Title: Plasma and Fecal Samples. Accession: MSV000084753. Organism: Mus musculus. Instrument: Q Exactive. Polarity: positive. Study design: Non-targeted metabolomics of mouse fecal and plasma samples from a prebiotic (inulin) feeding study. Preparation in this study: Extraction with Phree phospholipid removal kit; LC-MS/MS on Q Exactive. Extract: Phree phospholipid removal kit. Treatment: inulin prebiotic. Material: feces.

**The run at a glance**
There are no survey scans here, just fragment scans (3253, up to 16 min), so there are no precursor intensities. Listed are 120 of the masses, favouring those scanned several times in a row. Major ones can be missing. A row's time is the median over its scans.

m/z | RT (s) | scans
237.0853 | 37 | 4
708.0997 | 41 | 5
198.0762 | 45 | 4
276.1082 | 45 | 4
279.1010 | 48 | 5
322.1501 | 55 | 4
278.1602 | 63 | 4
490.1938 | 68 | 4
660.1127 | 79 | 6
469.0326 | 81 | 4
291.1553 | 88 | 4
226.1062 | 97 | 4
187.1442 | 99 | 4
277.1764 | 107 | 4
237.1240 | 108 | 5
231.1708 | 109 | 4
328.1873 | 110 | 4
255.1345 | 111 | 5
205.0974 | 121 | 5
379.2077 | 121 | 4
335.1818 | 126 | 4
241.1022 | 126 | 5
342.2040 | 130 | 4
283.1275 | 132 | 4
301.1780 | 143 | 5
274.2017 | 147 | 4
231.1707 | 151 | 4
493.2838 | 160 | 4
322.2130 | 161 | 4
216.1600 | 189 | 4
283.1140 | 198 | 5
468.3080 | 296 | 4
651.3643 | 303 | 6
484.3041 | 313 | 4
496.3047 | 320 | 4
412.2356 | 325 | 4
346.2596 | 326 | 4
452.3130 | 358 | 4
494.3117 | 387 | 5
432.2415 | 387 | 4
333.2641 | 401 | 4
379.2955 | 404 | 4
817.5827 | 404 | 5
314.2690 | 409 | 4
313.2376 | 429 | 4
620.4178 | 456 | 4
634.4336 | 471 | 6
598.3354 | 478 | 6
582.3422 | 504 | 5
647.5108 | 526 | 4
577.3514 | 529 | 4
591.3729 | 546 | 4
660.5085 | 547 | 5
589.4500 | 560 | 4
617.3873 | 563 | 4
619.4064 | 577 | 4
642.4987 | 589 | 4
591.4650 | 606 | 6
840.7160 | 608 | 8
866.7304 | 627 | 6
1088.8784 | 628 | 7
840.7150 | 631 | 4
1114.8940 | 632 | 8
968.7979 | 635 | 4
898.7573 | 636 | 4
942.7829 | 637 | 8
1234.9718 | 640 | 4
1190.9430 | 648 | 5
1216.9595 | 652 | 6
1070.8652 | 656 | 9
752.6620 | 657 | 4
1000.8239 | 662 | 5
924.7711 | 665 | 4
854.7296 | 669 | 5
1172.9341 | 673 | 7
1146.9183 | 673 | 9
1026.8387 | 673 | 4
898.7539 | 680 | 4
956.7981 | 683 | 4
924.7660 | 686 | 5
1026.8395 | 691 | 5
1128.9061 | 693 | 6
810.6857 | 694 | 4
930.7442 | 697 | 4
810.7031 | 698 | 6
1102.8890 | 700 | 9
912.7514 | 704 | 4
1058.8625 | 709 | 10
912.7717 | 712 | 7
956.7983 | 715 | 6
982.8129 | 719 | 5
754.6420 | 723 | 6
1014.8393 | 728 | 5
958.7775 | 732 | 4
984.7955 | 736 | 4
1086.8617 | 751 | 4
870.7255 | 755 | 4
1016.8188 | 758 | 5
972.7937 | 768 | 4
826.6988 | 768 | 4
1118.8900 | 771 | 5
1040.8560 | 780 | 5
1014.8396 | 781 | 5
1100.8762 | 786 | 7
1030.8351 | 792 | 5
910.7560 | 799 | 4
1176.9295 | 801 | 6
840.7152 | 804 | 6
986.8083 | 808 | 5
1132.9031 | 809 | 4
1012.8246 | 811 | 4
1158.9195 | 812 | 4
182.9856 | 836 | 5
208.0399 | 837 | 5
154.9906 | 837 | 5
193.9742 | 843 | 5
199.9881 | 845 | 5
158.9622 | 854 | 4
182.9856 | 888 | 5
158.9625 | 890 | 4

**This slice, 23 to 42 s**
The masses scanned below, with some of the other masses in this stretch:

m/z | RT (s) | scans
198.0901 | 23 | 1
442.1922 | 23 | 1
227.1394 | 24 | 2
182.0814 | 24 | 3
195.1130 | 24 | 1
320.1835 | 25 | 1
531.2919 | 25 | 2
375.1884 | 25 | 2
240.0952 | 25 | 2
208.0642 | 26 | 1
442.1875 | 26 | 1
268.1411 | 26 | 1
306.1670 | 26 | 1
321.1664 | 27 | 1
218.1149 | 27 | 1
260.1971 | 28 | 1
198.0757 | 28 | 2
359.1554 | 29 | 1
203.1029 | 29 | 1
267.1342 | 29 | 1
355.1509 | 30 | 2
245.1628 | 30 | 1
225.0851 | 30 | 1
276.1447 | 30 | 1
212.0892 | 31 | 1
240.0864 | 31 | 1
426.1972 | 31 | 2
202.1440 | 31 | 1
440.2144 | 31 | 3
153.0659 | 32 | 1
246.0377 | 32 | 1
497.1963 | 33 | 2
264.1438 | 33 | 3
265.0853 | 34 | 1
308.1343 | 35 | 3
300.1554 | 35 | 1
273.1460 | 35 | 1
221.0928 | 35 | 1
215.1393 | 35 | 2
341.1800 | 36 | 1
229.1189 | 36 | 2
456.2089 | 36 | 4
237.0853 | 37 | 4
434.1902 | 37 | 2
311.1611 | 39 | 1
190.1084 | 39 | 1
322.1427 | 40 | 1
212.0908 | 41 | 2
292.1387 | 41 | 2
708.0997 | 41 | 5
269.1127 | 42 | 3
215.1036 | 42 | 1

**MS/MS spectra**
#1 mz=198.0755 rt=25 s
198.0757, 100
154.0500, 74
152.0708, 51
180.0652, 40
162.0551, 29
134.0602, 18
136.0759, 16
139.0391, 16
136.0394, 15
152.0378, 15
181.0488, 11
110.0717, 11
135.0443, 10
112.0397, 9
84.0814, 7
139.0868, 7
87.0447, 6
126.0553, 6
Ion formula C9H12NO4+; adduct and structure open.
Chance of each structure for C9H11NO4 [M+H]+:
CC(O)C1C(=O)N2C(C(=O)O)=CCC12 (37%)
none of these (63%)
Peaks:
84.0814 C5H10N+ loss of C4H2O4
87.0447 C4H7O2+ loss of C5H5NO2
112.0397 C5H6NO2+ loss of C4H6O2
126.0553 C6H8NO2+ loss of C3H4O2
134.0602 C8H8NO+ loss of CH2O2 + H2O
135.0443 C8H7O2+ loss of CH5NO2
136.0394 C7H6NO2+ loss of C2H6O2
136.0759 C8H10NO+ loss of CH2O3
139.0391 C7H7O3+ loss of C2H5NO
152.0708 C8H10NO2+ loss of CH2O2
154.0500 C7H8NO3+ loss of C2H4O
162.0551 C9H8NO2+ loss of 2 H2O
180.0652 C9H10NO3+ loss of H2O
198.0757 C9H12NO4+ precursor

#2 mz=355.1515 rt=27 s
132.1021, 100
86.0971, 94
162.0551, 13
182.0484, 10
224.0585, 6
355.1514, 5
Best ion formula, uncertain: C16H23N2O7+.
Peaks:
86.0971 C5H12N+
132.1021 C6H14NO2+
162.0551 C9H8NO2+ loss of C7H15NO5
355.1514 C16H23N2O7+ precursor

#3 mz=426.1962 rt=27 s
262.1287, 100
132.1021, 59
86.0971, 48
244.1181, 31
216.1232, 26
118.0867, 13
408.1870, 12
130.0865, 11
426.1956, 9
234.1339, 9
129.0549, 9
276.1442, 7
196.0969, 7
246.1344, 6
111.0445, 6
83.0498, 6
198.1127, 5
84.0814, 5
Best ion formula, uncertain: C17H32NO11+.
Peaks:
83.0498 C5H7O+
84.0814 C5H10N+
86.0971 C5H12N+
111.0445 C6H7O2+
118.0867 C5H12NO2+
129.0549 C6H9O3+
130.0865 C6H12NO2+
132.1021 C6H14NO2+
196.0969 C10H14NO3+
198.1127 C10H16NO3+
216.1232 C10H18NO4+
234.1339 C10H20NO5+ loss of C7H12O6
244.1181 C11H18NO5+ loss of C6H14O6
246.1344 C11H20NO5+ loss of C6H12O6
262.1287 C11H20NO6+ loss of C6H12O5
276.1442 C12H22NO6+ loss of C5H10O5
408.1870 C17H30NO10+ loss of H2O
426.1956 C17H32NO11+ precursor

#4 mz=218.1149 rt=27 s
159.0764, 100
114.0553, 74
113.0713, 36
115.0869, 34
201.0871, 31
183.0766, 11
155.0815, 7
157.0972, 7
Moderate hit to Acetylcitrulline, CC(=O)NC(CCCNC(N)=O)C(=O)O; C8H15N3O4 as [M+H]+. The formula is firmer than the structure.
Peaks:
113.0713 C5H9N2O+ loss of C3H7NO3
114.0553 C5H8NO2+ loss of C3H8N2O2
115.0869 C5H11N2O+ loss of C3H5NO3
155.0815 C7H11N2O2+ loss of CH5NO2
157.0972 C7H13N2O2+ loss of CH3NO2
159.0764 C6H11N2O3+ loss of C2H5NO
183.0766 C8H11N2O3+ loss of H2O + NH3
201.0871 C8H13N2O4+ loss of NH3

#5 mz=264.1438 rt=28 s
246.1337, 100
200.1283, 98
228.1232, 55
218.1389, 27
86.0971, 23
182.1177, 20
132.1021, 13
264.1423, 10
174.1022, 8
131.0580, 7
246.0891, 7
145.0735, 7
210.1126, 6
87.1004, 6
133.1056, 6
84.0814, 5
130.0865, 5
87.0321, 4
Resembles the [M+H]+ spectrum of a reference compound (CC(C)CC(NC(C=O)C(O)C(O)C(O)CO)C(=O)O, m/z 294.1547); the precursor differs by -CH2O. 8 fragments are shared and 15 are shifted. Ion C11H22NO6+, neutral C11H21NO6. The link is tentative.
Peaks:
86.0971 C5H12N+ loss of C6H10O6
132.1021 C6H14NO2+ loss of C5H8O4
182.1177 C10H16NO2+
200.1283 C10H18NO3+ loss of CH2O2 + H2O
210.1126 C11H16NO3+ loss of 3 H2O
218.1389 C10H20NO4+ loss of CH2O2
228.1232 C11H18NO4+ loss of 2 H2O
246.1337 C11H20NO5+ loss of H2O
264.1423 C11H22NO6+ precursor

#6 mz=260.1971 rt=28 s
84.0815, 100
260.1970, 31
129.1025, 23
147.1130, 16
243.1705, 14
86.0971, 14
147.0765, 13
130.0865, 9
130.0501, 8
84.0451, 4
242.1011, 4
[M+H]+ of C12H25N3O3; a weak lead is H-Lys-Leu-OH, CC(C)CC(NC(=O)C(N)CCCCN)C(=O)O or something close to it. Class: Carboxylic acids and derivatives.
Peaks:
84.0451 C4H6NO+ loss of C8H20N2O2
84.0815 C5H10N+ loss of C7H16N2O3
86.0971 C5H12N+ loss of C7H14N2O3
129.1025 C6H13N2O+ loss of C6H13NO2
130.0501 C5H8NO3+ loss of C7H18N2
130.0865 C6H12NO2+ loss of C6H14N2O
147.0765 C5H11N2O3+ loss of C7H15N
147.1130 C6H15N2O2+ loss of C6H11NO
243.1705 C12H23N2O3+ loss of NH3
260.1970 C12H26N3O3+ precursor

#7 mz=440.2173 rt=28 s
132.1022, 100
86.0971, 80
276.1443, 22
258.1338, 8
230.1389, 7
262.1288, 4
Low-mass fragments fit 132.1022 C6H14NO2+, 86.0971 C5H12N+. Often a marker: 86.0971 (leucine or isoleucine immonium); isomers are possible. Ranked ion formulas (unconfirmed): C20H36NNaO6P+, score 0.12. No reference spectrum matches.

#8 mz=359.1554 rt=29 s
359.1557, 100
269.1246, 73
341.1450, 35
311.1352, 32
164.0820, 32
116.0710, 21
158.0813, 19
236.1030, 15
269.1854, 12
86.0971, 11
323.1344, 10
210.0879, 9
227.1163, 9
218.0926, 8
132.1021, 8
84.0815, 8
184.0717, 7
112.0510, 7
Best ion formula, uncertain: C14H23N4O7+.
Chance of each structure for C14H22N4O7 [M+H]+:
CC(=O)NC(CCCN=C1N=C(CC(O)C(O)CO)C(=O)N1)C(=O)O (in silico) (11%)
none of these (89%)
Peaks:
84.0815 C5H10N+
86.0971 C5H12N+
112.0510 C4H6N3O+
116.0710 C5H10NO2+
132.1021 C6H14NO2+
158.0813 C7H12NO3+
164.0820 C8H10N3O+ loss of C6H13NO6
184.0717 C7H10N3O3+ loss of C7H13NO4
210.0879 C9H12N3O3+ loss of C5H11NO4
218.0926 C11H12N3O2+
227.1163 C11H17NO4+•
236.1030 C11H14N3O3+ loss of C3H9NO4
269.1246 C11H17N4O4+ loss of C3H6O3
311.1352 C13H19N4O5+ loss of CH4O2
323.1344 C14H19N4O5+ loss of 2 H2O
341.1450 C14H21N4O6+ loss of H2O
359.1557 C14H23N4O7+ precursor

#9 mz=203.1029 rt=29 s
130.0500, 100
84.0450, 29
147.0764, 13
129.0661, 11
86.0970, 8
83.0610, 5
C8H15N2O4+; most likely C8H14N2O4 as [M+H]+. No structure assigned. Class: Carboxylic acids and derivatives.
Chance of each structure for C8H14N2O4 [M+H]+:
propionylglutamine, CCC(=O)NC(CCC(N)=O)C(=O)O (17%)
2,2-bis(propanoylamino)acetic acid, CCC(=O)NC(NC(=O)CC)C(=O)O (4%)
none of these (79%)
Peaks:
83.0610 C4H7N2+ loss of C4H8O4
84.0450 C4H6NO+ loss of C4H9NO3
86.0970 C5H12N+ loss of C3H3NO4
129.0661 C5H9N2O2+ loss of C3H6O2
130.0500 C5H8NO3+ loss of C3H7NO
147.0764 C5H11N2O3+ loss of C3H4O

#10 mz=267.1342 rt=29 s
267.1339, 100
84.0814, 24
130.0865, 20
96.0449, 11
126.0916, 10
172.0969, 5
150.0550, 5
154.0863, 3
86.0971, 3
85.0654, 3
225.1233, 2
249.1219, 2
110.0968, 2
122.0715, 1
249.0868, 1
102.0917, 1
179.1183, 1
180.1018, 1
C13H19N2O4+; most likely C13H18N2O4 as [M+H]+. No structure assigned. Class: Carboxylic acids and derivatives.
Chance of each structure for C13H18N2O4 [M+H]+:
CC(=O)NC(CCCCn1ccc(=O)cc1)C(=O)O (in silico) (12%)
CC(=O)NC(CCCC[n+]1cccc(O)c1)C(=O)[O-] (in silico) (3%)
none of these (85%)
Peaks:
84.0814 C5H10N+ loss of C8H9NO4
85.0654 C5H9O+ loss of C8H10N2O3
86.0971 C5H12N+ loss of C8H7NO4
96.0449 C5H6NO+ loss of C8H13NO3
102.0917 C5H12NO+ loss of C8H7NO3
110.0968 C7H12N+ loss of C6H7NO4
126.0916 C7H12NO+ loss of C6H7NO3
130.0865 C6H12NO2+ loss of C7H7NO2
150.0550 C8H8NO2+ loss of C5H11NO2
154.0863 C8H12NO2+ loss of C5H7NO2
172.0969 C8H14NO3+ loss of C5H5NO
179.1183 C10H15N2O+ loss of C3H4O3
180.1018 C10H14NO2+ loss of C3H5NO2
225.1233 C11H17N2O3+ loss of C2H2O
267.1339 C13H19N2O4+ precursor

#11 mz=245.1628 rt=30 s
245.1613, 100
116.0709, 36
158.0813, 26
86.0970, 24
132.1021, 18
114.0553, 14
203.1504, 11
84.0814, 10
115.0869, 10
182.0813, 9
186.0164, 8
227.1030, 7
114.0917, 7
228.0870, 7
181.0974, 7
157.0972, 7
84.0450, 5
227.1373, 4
Low-mass fragments fit 132.1021 C6H14NO2+, 116.0709 C5H10NO2+, 115.0869 C5H11N2O+, 114.0917 C6H12NO+, 114.0553 C5H8NO2+, 86.0970 C5H12N+, 84.0814 C5H10N+, 84.0450 C4H6NO+. Often a marker: 86.0970 (leucine or isoleucine immonium), 84.0814 (lysine or pipecolate immonium); isomers are possible. Formula: undetermined. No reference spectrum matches.

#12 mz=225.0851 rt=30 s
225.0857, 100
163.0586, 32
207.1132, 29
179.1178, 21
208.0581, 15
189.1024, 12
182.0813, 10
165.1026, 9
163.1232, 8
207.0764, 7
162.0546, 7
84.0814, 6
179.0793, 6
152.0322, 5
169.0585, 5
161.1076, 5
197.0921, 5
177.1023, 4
Appears at about the same time as scan 9, and together they fit one molecule, C8H14N2O4, as [M+H]+ there and [M+Na]+ here. So this ion is probably C8H14N2NaO4+.

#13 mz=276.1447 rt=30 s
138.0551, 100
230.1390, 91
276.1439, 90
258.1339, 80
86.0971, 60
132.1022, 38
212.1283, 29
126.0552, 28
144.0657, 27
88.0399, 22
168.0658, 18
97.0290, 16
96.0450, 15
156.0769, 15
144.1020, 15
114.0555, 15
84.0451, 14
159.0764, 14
Ion formula C12H22NO6+; adduct and structure open.
Peaks:
84.0451 C4H6NO+ loss of C8H16O5
86.0971 C5H12N+ loss of C7H10O6
88.0399 C3H6NO2+ loss of C9H16O4
96.0450 C5H6NO+ loss of C7H16O5
97.0290 C5H5O2+ loss of C7H17NO4
114.0555 C5H8NO2+ loss of C7H14O4
126.0552 C6H8NO2+ loss of C6H14O4
132.1022 C6H14NO2+ loss of C6H8O4
138.0551 C7H8NO2+
144.0657 C6H10NO3+ loss of C6H12O3
144.1020 C7H14NO2+ loss of C5H8O4
212.1283 C11H18NO3+ loss of CH2O2 + H2O
230.1390 C11H20NO4+ loss of CH2O2
258.1339 C12H20NO5+ loss of H2O
276.1439 C12H22NO6+ precursor

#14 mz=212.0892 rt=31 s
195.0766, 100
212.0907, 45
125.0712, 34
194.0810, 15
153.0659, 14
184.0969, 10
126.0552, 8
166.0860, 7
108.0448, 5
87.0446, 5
Ion formula C8H15NNaO4+; adduct and structure open. This ion alone may not settle the call. Much of the strong signal is not assigned to this ion.

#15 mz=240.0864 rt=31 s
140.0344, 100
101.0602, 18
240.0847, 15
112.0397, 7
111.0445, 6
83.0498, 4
C11H14NO5+; most likely C11H13NO5 as [M+H]+. No structure assigned.
Peaks:
83.0498 C5H7O+ loss of C6H7NO4
101.0602 C5H9O2+ loss of C6H5NO3
111.0445 C6H7O2+ loss of C5H7NO3
112.0397 C5H6NO2+ loss of C6H8O3
140.0344 C6H6NO3+ loss of C5H8O2
240.0847 C11H14NO5+ precursor

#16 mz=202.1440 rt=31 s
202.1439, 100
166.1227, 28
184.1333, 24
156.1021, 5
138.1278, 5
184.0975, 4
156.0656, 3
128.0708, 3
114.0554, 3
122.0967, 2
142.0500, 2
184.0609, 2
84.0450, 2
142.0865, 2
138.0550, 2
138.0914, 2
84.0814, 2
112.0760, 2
C10H20NO3+; most likely C10H19NO3 as [M+H]+. No structure assigned.
Peaks:
84.0450 C4H6NO+ loss of C6H14O2
84.0814 C5H10N+ loss of C5H10O3
112.0760 C6H10NO+ loss of C4H10O2
114.0554 C5H8NO2+ loss of C5H12O
122.0967 C8H12N+
128.0708 C6H10NO2+ loss of C4H10O
138.0914 C8H12NO+
138.1278 C9H16N+ loss of CH2O2 + H2O
142.0865 C7H12NO2+ loss of C3H8O
156.1021 C8H14NO2+ loss of C2H6O
166.1227 C10H16NO+ loss of 2 H2O
184.1333 C10H18NO2+ loss of H2O
202.1439 C10H20NO3+ precursor

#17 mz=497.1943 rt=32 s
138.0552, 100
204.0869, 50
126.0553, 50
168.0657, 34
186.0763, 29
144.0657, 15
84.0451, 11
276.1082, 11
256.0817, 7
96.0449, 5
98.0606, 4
Low-mass fragments fit 144.0657 C6H10NO3+, 138.0552 C7H8NO2+, 126.0553 C6H8NO2+, 84.0451 C4H6NO+. Formula: undetermined. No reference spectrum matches.

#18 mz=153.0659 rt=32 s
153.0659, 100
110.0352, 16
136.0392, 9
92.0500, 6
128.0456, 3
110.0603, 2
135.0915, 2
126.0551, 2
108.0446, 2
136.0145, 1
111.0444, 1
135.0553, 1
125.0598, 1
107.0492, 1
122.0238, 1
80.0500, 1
Ion formula C7H9N2O2+; adduct and structure open.

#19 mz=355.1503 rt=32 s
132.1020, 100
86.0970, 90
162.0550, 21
Best ion formula, uncertain: C16H23N2O7+.
Peaks:
86.0970 C5H12N+
132.1020 C6H14NO2+
162.0550 C9H8NO2+ loss of C7H15NO5

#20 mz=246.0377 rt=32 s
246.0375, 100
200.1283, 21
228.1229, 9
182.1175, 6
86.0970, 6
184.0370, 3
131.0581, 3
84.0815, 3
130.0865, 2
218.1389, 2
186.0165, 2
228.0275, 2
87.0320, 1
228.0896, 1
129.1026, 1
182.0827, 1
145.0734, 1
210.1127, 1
Formula: undetermined. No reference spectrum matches.

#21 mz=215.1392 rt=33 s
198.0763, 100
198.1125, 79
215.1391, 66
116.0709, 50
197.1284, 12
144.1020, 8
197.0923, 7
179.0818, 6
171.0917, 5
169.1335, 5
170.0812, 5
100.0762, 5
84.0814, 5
C10H19N2O3+; most likely C10H18N2O3 as [M+H]+. No structure assigned. Class: Carboxylic acids and derivatives.
Peaks:
84.0814 C5H10N+ loss of C5H9NO3
100.0762 C5H10NO+ loss of C5H9NO2
116.0709 C5H10NO2+ loss of C5H9NO
144.1020 C7H14NO2+ loss of C3H5NO
169.1335 C9H17N2O+ loss of CH2O2
170.0812 C8H12NO3+ loss of C2H7N
197.1284 C10H17N2O2+ loss of H2O
198.1125 C10H16NO3+ loss of NH3
215.1391 C10H19N2O3+ precursor

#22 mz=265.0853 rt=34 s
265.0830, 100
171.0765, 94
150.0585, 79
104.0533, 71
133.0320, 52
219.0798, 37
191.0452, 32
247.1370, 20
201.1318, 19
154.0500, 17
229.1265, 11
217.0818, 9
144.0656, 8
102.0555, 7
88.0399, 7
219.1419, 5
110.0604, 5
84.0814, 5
Tentative: Methionyl-Aspartate (C9H16N2O5S, [M+H]+), CSCCC(N)C(=O)NC(CC(=O)O)C(=O)O, or a close isomer. Compound class: Carboxylic acids and derivatives.
Peaks:
84.0814 C5H10N+ loss of C4H7NO5S
88.0399 C3H6NO2+ loss of C6H11NO3S
102.0555 C4H8NO2+ loss of C5H9NO3S
104.0533 C4H10NS+ loss of C5H7NO5
110.0604 C6H8NO+ loss of C3H9NO4S
133.0320 C5H9O2S+ loss of C4H8N2O3
144.0656 C6H10NO3+ loss of C3H7NO2S
150.0585 C5H12NO2S+ loss of C4H5NO3
154.0500 C7H8NO3+
171.0765 C7H11N2O3+ loss of C2H6O2S
217.0818 C8H13N2O5+ loss of CH4S
219.0798 C8H15N2O3S+ loss of CH2O2
265.0830 C9H17N2O5S+ precursor

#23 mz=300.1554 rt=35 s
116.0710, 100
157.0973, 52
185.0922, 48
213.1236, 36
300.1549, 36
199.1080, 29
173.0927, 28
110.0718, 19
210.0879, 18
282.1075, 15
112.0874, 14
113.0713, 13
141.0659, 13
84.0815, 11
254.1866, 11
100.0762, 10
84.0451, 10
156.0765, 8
C13H22N3O5+; most likely C13H21N3O5 as [M+H]+. No structure assigned.
Chance of each structure for C13H21N3O5 [M+H]+:
Ser-Pro-Pro, NC(CO)C(=O)N1CCCC1C(=O)N1CCCC1C(=O)O (35%)
Pro-Ser-Pro, O=C(NC(CO)C(=O)N1CCCC1C(=O)O)C1CCCN1 (10%)
none of these (55%)
Peaks:
84.0451 C4H6NO+
84.0815 C5H10N+
100.0762 C5H10NO+
110.0718 C5H8N3+ loss of C8H14O5
112.0874 C5H10N3+ loss of C8H12O5
113.0713 C5H9N2O+ loss of C8H13NO4
116.0710 C5H10NO2+ loss of C8H12N2O3
141.0659 C6H9N2O2+ loss of C7H13NO3
156.0765 C6H10N3O2+ loss of C7H12O3
157.0973 C7H13N2O2+ loss of C6H9NO3
173.0927 C7H13N2O3+ loss of C6H9NO2
185.0922 C8H13N2O3+ loss of C5H9NO2
199.1080 C9H15N2O3+ loss of C4H7NO2
210.0879 C9H12N3O3+ loss of C4H10O2
213.1236 C10H17N2O3+ loss of C3H5NO2
300.1549 C13H22N3O5+ precursor

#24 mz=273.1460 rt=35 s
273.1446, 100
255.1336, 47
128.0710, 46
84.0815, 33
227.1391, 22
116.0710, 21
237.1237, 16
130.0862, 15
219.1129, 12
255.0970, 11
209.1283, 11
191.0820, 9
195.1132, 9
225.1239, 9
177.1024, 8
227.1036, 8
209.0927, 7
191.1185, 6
Best ion formula, uncertain: C12H21N2O5+.
Peaks:
84.0815 C5H10N+ loss of C7H11NO5
116.0710 C5H10NO2+ loss of C7H11NO3
128.0710 C6H10NO2+ loss of C6H11NO3
130.0862 C6H12NO2+ loss of C6H9NO3
177.1024 C10H13N2O+
191.0820 C10H11N2O2+
191.1185 C11H15N2O+
195.1132 C10H15N2O2+ loss of C2H6O3
209.0927 C10H13N2O3+
209.1283 C11H17N2O2+ loss of CH2O2 + H2O
219.1129 C12H15N2O2+ loss of 3 H2O
225.1239 C11H17N2O3+ loss of CH4O2
227.1036 C10H15N2O4+ loss of C2H6O
227.1391 C11H19N2O3+ loss of CH2O2
237.1237 C12H17N2O3+ loss of 2 H2O
255.1336 C12H19N2O4+ loss of H2O
273.1446 C12H21N2O5+ precursor

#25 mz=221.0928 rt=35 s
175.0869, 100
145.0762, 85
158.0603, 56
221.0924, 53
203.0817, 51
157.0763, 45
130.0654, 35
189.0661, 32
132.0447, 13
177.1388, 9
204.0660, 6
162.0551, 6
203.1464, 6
Ion formula C11H13N2O3+; adduct and structure open.
Peaks:
130.0654 C9H8N+ loss of C2H5NO3
132.0447 C8H6NO+ loss of C3H7NO2
145.0762 C9H9N2+ loss of C2H4O3
157.0763 C10H9N2+ loss of CH2O2 + H2O
158.0603 C10H8NO+ loss of CH5NO2
162.0551 C9H8NO2+ loss of C2H5NO
175.0869 C10H11N2O+ loss of CH2O2
189.0661 C10H9N2O2+ loss of CH4O
203.0817 C11H11N2O2+ loss of H2O
204.0660 C11H10NO3+ loss of NH3
221.0924 C11H13N2O3+ precursor

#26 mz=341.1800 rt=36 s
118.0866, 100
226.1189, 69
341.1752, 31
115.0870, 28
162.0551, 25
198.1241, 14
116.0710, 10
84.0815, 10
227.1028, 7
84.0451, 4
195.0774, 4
Low-mass fragments fit 118.0866 C5H12NO2+, 116.0710 C5H10NO2+, 115.0870 C5H11N2O+, 84.0815 C5H10N+. Formula: undetermined. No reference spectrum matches.

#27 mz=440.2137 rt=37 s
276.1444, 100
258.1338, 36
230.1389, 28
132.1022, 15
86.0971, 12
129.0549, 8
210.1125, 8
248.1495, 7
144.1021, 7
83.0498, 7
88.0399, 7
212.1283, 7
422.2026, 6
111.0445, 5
C18H34NO11+; most likely C18H33NO11 as [M+H]+. No structure assigned.
Peaks:
83.0498 C5H7O+
86.0971 C5H12N+
88.0399 C3H6NO2+
111.0445 C6H7O2+
129.0549 C6H9O3+
132.1022 C6H14NO2+
144.1021 C7H14NO2+
210.1125 C11H16NO3+
212.1283 C11H18NO3+
230.1389 C11H20NO4+
248.1495 C11H22NO5+ loss of C7H12O6
258.1338 C12H20NO5+ loss of C6H14O6
276.1444 C12H22NO6+ loss of C6H12O5
422.2026 C18H32NO10+ loss of H2O

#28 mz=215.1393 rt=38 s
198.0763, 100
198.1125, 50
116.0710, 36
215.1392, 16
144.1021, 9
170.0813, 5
C10H19N2O3+; most likely C10H18N2O3 as [M+H]+. No structure assigned.

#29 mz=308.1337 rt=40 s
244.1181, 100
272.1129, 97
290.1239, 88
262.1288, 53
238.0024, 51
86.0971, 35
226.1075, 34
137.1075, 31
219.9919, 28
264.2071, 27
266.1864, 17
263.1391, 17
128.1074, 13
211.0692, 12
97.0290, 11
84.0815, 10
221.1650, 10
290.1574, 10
Best ion formula, uncertain: C12H22NO8+.
Peaks:
84.0815 C5H10N+
86.0971 C5H12N+
97.0290 C5H5O2+
128.1074 C7H14NO+ loss of C5H8O7
226.1075 C11H16NO4+
244.1181 C11H18NO5+ loss of CH2O2 + H2O
262.1288 C11H20NO6+ loss of CH2O2
272.1129 C12H18NO6+ loss of 2 H2O
290.1239 C12H20NO7+ loss of H2O

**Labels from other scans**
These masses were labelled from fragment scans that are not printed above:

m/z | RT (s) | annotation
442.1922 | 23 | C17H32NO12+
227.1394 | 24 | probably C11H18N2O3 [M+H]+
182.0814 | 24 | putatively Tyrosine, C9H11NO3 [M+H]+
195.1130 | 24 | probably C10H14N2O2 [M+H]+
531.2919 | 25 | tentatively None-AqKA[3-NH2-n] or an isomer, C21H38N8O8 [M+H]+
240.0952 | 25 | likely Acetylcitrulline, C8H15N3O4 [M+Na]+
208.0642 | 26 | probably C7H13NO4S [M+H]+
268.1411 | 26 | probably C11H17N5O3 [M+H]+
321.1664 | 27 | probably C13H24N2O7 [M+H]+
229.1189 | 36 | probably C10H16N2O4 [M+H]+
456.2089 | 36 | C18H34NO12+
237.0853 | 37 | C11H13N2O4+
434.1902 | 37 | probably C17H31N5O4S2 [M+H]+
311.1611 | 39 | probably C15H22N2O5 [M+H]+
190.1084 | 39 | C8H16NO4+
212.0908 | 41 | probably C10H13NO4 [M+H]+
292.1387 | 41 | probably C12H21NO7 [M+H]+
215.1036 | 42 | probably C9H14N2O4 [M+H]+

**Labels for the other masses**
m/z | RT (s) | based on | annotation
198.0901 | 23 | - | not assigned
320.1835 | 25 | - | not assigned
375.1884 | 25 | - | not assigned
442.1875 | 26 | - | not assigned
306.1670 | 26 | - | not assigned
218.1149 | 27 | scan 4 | tentatively Acetylcitrulline or an isomer, C8H15N3O4 [M+H]+
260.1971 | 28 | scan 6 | tentatively H-Lys-Leu-OH or an isomer, C12H25N3O3 [M+H]+
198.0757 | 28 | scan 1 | C9H12NO4+
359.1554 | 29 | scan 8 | tentatively C14H23N4O7+
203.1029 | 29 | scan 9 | probably C8H14N2O4 [M+H]+
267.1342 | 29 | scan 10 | probably C13H18N2O4 [M+H]+
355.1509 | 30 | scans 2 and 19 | tentatively C16H23N2O7+
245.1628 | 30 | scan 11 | not assigned
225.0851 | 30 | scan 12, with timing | probably [M+Na]+ of the molecule that gives 203.1029 (C8H14N2O4)
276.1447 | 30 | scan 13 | C12H22NO6+
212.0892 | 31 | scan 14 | probably C8H15NNaO4+ (the spectrum may be mixed)
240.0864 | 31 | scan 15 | probably C11H13NO5 [M+H]+
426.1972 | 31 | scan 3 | tentatively C17H32NO11+
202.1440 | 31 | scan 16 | probably C10H19NO3 [M+H]+
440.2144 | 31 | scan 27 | probably C18H33NO11 [M+H]+
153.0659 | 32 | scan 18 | probably C7H9N2O2+
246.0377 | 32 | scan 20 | not assigned
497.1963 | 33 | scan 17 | not assigned
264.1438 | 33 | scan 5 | probably C11H21NO6 [M+H]+
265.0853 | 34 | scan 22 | tentatively Methionyl-Aspartate or an isomer, C9H16N2O5S [M+H]+
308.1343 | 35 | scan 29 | tentatively C12H22NO8+
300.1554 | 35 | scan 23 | probably C13H21N3O5 [M+H]+
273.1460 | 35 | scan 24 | tentatively C12H21N2O5+
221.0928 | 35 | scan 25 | C11H13N2O3+
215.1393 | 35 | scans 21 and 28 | probably C10H18N2O3 [M+H]+
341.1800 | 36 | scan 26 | not assigned
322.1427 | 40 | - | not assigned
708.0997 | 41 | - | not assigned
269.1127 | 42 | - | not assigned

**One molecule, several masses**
- At 29 s, 2 masses probably come from one molecule, C8H14N2O4: 203.1029 [M+H]+ and 225.0851 [M+Na]+.